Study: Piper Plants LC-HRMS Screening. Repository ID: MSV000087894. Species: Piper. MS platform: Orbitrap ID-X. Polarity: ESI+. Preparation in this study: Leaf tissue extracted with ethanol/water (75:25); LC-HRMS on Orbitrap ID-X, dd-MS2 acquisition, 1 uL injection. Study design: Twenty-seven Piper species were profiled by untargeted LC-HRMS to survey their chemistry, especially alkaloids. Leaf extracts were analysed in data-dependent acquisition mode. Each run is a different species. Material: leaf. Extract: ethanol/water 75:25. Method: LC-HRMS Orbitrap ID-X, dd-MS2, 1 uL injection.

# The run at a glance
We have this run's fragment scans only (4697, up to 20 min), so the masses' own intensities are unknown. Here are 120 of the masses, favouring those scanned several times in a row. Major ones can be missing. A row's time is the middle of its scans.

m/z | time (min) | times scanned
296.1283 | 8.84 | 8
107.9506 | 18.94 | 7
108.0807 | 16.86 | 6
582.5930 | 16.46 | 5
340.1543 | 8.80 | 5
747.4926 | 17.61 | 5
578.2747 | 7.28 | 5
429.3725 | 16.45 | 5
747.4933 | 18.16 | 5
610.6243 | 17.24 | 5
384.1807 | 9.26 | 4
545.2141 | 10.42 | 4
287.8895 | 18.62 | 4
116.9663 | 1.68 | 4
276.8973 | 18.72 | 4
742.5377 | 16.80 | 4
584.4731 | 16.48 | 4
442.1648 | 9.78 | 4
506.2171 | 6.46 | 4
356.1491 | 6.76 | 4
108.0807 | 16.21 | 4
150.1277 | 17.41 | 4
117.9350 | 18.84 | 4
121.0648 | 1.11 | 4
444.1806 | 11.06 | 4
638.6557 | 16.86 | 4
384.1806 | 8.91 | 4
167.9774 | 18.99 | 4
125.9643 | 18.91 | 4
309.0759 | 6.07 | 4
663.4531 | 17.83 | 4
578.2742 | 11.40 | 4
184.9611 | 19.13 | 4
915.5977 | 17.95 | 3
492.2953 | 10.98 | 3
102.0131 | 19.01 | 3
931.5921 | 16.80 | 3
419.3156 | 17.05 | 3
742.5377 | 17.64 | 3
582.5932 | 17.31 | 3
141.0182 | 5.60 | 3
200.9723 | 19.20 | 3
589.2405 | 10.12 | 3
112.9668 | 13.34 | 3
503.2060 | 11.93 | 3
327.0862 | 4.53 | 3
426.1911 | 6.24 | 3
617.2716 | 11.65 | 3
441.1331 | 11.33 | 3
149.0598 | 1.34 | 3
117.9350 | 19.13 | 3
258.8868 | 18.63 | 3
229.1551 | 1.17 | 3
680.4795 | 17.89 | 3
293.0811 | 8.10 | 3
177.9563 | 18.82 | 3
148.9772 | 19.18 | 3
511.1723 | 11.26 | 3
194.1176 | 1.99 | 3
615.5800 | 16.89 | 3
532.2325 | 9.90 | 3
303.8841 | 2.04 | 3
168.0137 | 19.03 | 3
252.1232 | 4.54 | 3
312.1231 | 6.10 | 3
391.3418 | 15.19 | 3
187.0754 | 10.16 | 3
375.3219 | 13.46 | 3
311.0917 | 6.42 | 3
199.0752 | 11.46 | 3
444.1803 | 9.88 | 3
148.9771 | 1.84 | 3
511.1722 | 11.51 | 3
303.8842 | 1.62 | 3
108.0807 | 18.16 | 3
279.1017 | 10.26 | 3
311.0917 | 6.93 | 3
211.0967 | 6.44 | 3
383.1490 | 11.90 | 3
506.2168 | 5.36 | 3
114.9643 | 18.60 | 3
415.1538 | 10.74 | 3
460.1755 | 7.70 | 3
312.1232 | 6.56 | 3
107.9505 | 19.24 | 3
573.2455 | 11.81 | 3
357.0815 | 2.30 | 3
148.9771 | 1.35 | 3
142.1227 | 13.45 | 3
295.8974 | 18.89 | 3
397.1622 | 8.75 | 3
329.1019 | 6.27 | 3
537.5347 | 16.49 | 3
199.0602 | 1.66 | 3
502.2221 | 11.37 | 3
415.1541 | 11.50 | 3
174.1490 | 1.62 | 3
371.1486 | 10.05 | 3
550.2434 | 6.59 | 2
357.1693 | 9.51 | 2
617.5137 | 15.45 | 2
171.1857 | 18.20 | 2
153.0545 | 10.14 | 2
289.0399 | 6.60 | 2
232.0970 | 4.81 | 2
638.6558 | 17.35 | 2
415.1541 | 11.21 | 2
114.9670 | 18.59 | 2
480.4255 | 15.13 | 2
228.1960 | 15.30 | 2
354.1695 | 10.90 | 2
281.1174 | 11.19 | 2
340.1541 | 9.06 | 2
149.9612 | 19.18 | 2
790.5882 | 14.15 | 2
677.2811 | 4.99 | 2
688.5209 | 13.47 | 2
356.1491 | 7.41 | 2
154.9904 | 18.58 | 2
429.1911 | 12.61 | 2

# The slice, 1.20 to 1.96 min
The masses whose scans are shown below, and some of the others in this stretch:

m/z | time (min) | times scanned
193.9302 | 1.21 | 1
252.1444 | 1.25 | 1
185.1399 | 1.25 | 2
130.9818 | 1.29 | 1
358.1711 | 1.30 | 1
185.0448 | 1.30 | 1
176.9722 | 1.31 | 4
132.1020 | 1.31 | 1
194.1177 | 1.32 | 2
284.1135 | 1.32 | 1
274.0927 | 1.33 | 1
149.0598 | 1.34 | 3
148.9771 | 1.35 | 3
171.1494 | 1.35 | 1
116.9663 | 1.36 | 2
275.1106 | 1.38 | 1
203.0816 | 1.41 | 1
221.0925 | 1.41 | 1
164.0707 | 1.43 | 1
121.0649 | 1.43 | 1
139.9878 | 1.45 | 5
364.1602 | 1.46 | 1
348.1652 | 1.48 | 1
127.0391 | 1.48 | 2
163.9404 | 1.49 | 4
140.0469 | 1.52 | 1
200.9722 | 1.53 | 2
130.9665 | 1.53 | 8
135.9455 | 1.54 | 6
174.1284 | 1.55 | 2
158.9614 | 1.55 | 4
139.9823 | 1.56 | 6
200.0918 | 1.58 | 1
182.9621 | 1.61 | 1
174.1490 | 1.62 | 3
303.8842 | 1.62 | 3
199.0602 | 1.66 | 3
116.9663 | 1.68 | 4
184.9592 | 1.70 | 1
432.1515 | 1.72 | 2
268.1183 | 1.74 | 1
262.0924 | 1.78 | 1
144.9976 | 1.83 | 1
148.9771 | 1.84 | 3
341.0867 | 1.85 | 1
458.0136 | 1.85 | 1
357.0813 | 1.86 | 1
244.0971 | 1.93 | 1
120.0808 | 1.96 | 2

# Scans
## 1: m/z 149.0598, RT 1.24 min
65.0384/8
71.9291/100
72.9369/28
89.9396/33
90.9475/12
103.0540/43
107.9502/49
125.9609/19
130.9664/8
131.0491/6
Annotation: Precursor loses CH2O2 to 103.0540. Best ion formula, uncertain: C9H9O2+. Some main peaks are unassigned, so the spectrum may be mixed.

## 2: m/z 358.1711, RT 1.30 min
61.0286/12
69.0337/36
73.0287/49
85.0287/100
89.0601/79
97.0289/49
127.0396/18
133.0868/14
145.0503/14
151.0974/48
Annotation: Low-mass fragments fit 151.0974 C7H11N4+, 145.0503 C7H5N4+, 73.0287 C3H5O2+, 69.0337 C4H5O+, 61.0286 C2H5O2+. No formula scored well. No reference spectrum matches.

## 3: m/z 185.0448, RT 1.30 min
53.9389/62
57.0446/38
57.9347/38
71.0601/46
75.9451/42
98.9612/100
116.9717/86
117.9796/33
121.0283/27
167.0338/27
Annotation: Precursor loses H2O to 167.0338, CH2O2 + H2O to 121.0283. No formula scored well. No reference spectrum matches.

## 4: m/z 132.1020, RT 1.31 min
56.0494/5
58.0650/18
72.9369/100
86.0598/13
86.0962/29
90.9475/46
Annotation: Precursor loses CH2O2 to 86.0962, C2H6O to 86.0598. Likely formula C6H13NO2 ([M+H]+, ion C6H14NO2+). Some main peaks are unassigned, so the spectrum may be mixed.

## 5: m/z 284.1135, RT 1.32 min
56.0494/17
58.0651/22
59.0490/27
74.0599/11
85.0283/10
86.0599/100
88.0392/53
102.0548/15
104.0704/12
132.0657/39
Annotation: Low-mass fragments fit 132.0657 C5H10NO3+, 88.0392 C3H6NO2+, 86.0599 C4H8NO+, 59.0490 C3H7O+, 58.0651 C3H8N+. Tentative formulas, best first: C13H18NO6+, score 0.55. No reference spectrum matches.

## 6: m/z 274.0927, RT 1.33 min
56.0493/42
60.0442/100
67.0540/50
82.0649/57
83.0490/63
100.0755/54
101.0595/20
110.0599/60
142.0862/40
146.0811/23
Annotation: Best ion formula, uncertain: C11H16NO7+.

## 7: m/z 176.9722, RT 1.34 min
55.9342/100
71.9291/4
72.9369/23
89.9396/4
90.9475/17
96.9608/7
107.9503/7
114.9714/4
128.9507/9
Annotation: Likely inorganic or metal-containing ion.

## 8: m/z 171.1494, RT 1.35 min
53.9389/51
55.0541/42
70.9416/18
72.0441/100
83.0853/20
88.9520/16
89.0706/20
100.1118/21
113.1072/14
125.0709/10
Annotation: Likely formula C9H18N2O ([M+H]+, ion C9H19N2O+).
Possible structures for C9H18N2O [M+H]+ (probability): 22% 3-Cyclohexyl-1,1-dimethylurea, CN(C)C(=O)NC1CCCCC1; 78% other

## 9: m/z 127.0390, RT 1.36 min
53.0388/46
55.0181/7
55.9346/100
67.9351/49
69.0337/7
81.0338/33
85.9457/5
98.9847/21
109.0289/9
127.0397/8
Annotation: Precursor loses CH2O2 to 81.0338, C2H2O3 to 53.0388. Ion formula C6H7O3+; adduct and structure open. Some main peaks are unassigned, so the spectrum may be mixed.

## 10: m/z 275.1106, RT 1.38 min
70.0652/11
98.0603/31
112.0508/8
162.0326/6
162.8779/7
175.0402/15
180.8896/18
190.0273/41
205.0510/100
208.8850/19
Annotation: Low-mass fragments fit 98.0603 C5H8NO+, 70.0652 C4H8N+. No formula scored well. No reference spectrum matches.

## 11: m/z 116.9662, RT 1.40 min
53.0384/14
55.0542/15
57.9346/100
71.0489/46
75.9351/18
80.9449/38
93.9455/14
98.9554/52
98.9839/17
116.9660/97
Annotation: Likely inorganic or metal-containing ion.

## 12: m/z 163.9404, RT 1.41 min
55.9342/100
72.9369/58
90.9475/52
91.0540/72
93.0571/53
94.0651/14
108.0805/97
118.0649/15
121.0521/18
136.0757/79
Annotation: Likely iron adduct ion: FeC2H4O5+.

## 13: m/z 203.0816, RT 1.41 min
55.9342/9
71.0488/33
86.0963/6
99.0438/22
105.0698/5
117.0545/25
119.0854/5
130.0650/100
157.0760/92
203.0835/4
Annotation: Likely formula C11H10N2O2 ([M+H]+, ion C11H11N2O2+).

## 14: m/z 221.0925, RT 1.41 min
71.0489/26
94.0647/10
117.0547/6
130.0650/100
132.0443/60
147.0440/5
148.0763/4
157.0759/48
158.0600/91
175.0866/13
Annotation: Precursor loses CH2O2 to 175.0866, CH2O2 + H2O to 157.0759. Tentatively Oxindolylalanine, NC(CC1C(=O)Nc2ccccc21)C(=O)O (C11H12N2O3, [M+H]+).
Possible structures for C11H12N2O3 [M+H]+ (probability): 54% Oxindolylalanine, NC(CC1C(=O)Nc2ccccc21)C(=O)O; 6% O=C(O)C1CC2c3ccccc3NOC2N1; 5% O=C(O)C1CC2(O)c3ccccc3NC2N1; 35% other

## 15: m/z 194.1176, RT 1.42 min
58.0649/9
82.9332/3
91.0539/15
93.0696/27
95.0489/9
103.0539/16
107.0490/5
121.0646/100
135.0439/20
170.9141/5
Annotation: Ion formula C11H16NO2+; adduct and structure open.

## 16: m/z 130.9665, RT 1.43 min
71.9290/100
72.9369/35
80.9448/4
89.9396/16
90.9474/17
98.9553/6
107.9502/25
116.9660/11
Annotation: Likely inorganic or metal-containing ion.

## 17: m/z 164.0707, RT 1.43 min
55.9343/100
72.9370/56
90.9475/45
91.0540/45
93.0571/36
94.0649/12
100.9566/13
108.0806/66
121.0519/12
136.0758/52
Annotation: Precursor loses CO to 136.0758. Ion formula C9H10NO2+; adduct and structure open. This scan alone may not settle the call. Some main peaks are unassigned, so the spectrum may be mixed.

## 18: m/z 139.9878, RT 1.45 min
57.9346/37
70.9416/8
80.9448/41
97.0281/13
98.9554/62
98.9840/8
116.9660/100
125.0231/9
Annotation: Likely inorganic or metal-containing ion.

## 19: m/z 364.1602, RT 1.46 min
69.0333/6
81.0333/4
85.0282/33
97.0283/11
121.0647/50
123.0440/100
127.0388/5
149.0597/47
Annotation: Likely formula C15H22O9 ([M+NH4]+, ion C15H26NO9+).

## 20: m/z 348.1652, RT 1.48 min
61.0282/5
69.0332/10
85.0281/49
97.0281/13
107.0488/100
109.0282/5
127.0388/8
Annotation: Likely formula C15H22O8 ([M+NH4]+, ion C15H26NO8+).

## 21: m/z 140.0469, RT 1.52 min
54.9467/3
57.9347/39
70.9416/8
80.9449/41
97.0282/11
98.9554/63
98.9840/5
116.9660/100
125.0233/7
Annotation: Low-mass fragments fit 125.0233 C6H5O3+, 97.0282 C5H5O2+. No formula scored well. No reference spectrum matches.

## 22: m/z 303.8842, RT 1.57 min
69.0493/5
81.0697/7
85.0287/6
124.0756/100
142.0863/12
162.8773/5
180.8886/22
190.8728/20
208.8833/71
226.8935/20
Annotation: Likely metal adduct ion.

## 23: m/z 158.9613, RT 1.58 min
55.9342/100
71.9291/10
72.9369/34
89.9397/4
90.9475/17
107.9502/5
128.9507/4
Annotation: Likely salt cluster ion.

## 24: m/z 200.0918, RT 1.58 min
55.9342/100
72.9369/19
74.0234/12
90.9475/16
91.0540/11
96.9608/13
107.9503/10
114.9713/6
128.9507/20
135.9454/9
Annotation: Best ion formula, uncertain: C9H14NO4+. This ion alone may not settle the call. Some main peaks are unassigned, so the spectrum may be mixed.

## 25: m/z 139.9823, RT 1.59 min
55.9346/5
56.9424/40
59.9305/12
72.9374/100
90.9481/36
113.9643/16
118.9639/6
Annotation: Likely inorganic or metal-containing ion.

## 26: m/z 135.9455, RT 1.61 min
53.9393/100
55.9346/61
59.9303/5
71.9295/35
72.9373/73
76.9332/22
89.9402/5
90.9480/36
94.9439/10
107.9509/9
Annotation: Likely inorganic or metal-containing ion.

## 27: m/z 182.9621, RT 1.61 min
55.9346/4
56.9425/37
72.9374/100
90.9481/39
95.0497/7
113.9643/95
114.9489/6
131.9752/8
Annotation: Likely inorganic or metal-containing ion.

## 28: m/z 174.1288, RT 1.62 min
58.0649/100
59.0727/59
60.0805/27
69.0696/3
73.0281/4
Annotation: Likely formula C12H15N ([M+H]+, ion C12H16N+).

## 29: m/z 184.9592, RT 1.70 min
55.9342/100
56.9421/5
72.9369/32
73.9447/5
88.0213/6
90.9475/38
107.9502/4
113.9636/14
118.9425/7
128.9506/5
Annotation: Likely inorganic or metal-containing ion.

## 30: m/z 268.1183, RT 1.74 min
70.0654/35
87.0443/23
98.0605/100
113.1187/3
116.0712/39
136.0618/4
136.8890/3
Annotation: Best ion formula, uncertain: C13H18NO5+.

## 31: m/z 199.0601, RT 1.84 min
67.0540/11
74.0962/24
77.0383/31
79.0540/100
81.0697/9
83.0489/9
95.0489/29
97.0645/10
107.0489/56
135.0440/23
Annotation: Likely formula C9H10O5 ([M+H]+, ion C9H11O5+).

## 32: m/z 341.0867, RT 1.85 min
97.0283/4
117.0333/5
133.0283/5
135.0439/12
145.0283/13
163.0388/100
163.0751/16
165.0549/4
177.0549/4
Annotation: Ion formula C15H17O9+; adduct and structure open.

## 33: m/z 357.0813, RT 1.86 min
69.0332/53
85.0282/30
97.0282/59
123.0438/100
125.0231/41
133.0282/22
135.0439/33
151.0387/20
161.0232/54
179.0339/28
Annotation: Ion formula C15H17O10+; adduct and structure open.

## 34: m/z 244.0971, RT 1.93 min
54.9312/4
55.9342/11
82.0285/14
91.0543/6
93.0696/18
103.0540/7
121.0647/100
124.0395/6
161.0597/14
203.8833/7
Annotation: Best ion formula, uncertain: C14H14NO3+.

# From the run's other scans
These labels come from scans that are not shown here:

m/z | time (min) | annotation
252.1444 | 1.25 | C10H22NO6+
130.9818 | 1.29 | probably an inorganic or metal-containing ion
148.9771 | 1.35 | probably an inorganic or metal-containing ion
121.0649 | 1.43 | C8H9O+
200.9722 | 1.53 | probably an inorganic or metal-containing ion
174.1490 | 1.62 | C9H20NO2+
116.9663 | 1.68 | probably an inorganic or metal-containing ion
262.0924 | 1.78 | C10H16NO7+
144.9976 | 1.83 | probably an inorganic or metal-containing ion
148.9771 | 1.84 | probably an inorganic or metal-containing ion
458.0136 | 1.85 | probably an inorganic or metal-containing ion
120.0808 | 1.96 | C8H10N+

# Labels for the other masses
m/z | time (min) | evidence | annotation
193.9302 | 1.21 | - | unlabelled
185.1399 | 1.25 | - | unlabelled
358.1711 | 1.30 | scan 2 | unlabelled
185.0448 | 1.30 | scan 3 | unlabelled
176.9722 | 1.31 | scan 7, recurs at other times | probably an inorganic or metal-containing ion (perhaps background, or a peak's tail)
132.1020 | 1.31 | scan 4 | probably C6H13NO2 [M+H]+ (the spectrum may be mixed)
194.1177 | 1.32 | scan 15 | C11H16NO2+
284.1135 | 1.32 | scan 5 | unlabelled
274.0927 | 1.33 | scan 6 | tentatively C11H16NO7+
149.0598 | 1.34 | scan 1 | tentatively C9H9O2+ (the spectrum may be mixed)
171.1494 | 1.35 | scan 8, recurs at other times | probably C9H18N2O [M+H]+ (perhaps background, or a peak's tail)
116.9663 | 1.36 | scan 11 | probably an inorganic or metal-containing ion
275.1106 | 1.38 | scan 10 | unlabelled
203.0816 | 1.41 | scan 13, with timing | probably [M+H-H2O]+ of the molecule that gives 221.0925 (tentatively Oxindolylalanine)
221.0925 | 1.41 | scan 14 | tentatively Oxindolylalanine, C11H12N2O3 [M+H]+
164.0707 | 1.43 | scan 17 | probably C9H10NO2+ (the spectrum may be mixed)
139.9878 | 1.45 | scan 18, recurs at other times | probably an inorganic or metal-containing ion (perhaps background, or a peak's tail)
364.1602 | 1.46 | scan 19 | probably C15H22O9 [M+NH4]+
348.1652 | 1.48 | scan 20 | probably C15H22O8 [M+NH4]+
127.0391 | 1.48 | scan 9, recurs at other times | probably C6H7O3+ (the spectrum may be mixed) (perhaps background, or a peak's tail)
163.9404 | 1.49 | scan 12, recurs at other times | probably an iron adduct ion (perhaps background, or a peak's tail)
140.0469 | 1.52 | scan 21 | unlabelled
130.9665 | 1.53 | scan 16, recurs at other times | probably an inorganic or metal-containing ion (perhaps background, or a peak's tail)
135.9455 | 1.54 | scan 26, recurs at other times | probably an inorganic or metal-containing ion (perhaps background, or a peak's tail)
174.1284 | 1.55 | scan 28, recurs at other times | probably C12H15N [M+H]+ (perhaps background, or a peak's tail)
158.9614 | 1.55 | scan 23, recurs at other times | probably a salt cluster ion (perhaps background, or a peak's tail)
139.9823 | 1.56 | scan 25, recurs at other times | probably an inorganic or metal-containing ion (perhaps background, or a peak's tail)
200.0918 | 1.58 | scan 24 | tentatively C9H14NO4+ (the spectrum may be mixed)
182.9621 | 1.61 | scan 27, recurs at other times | probably an inorganic or metal-containing ion (perhaps background, or a peak's tail)
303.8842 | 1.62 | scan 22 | probably a metal adduct ion
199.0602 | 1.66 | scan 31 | probably C9H10O5 [M+H]+
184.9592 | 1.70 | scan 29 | probably an inorganic or metal-containing ion
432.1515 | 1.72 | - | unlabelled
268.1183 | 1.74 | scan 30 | tentatively C13H18NO5+
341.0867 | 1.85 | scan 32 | C15H17O9+
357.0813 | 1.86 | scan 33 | C15H17O10+
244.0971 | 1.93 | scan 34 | tentatively C14H14NO3+

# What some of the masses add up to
- At 1.41 min, 2 masses probably come from one molecule, tentatively Oxindolylalanine (C11H12N2O3): 221.0925 [M+H]+ and 203.0816 [M+H-H2O]+.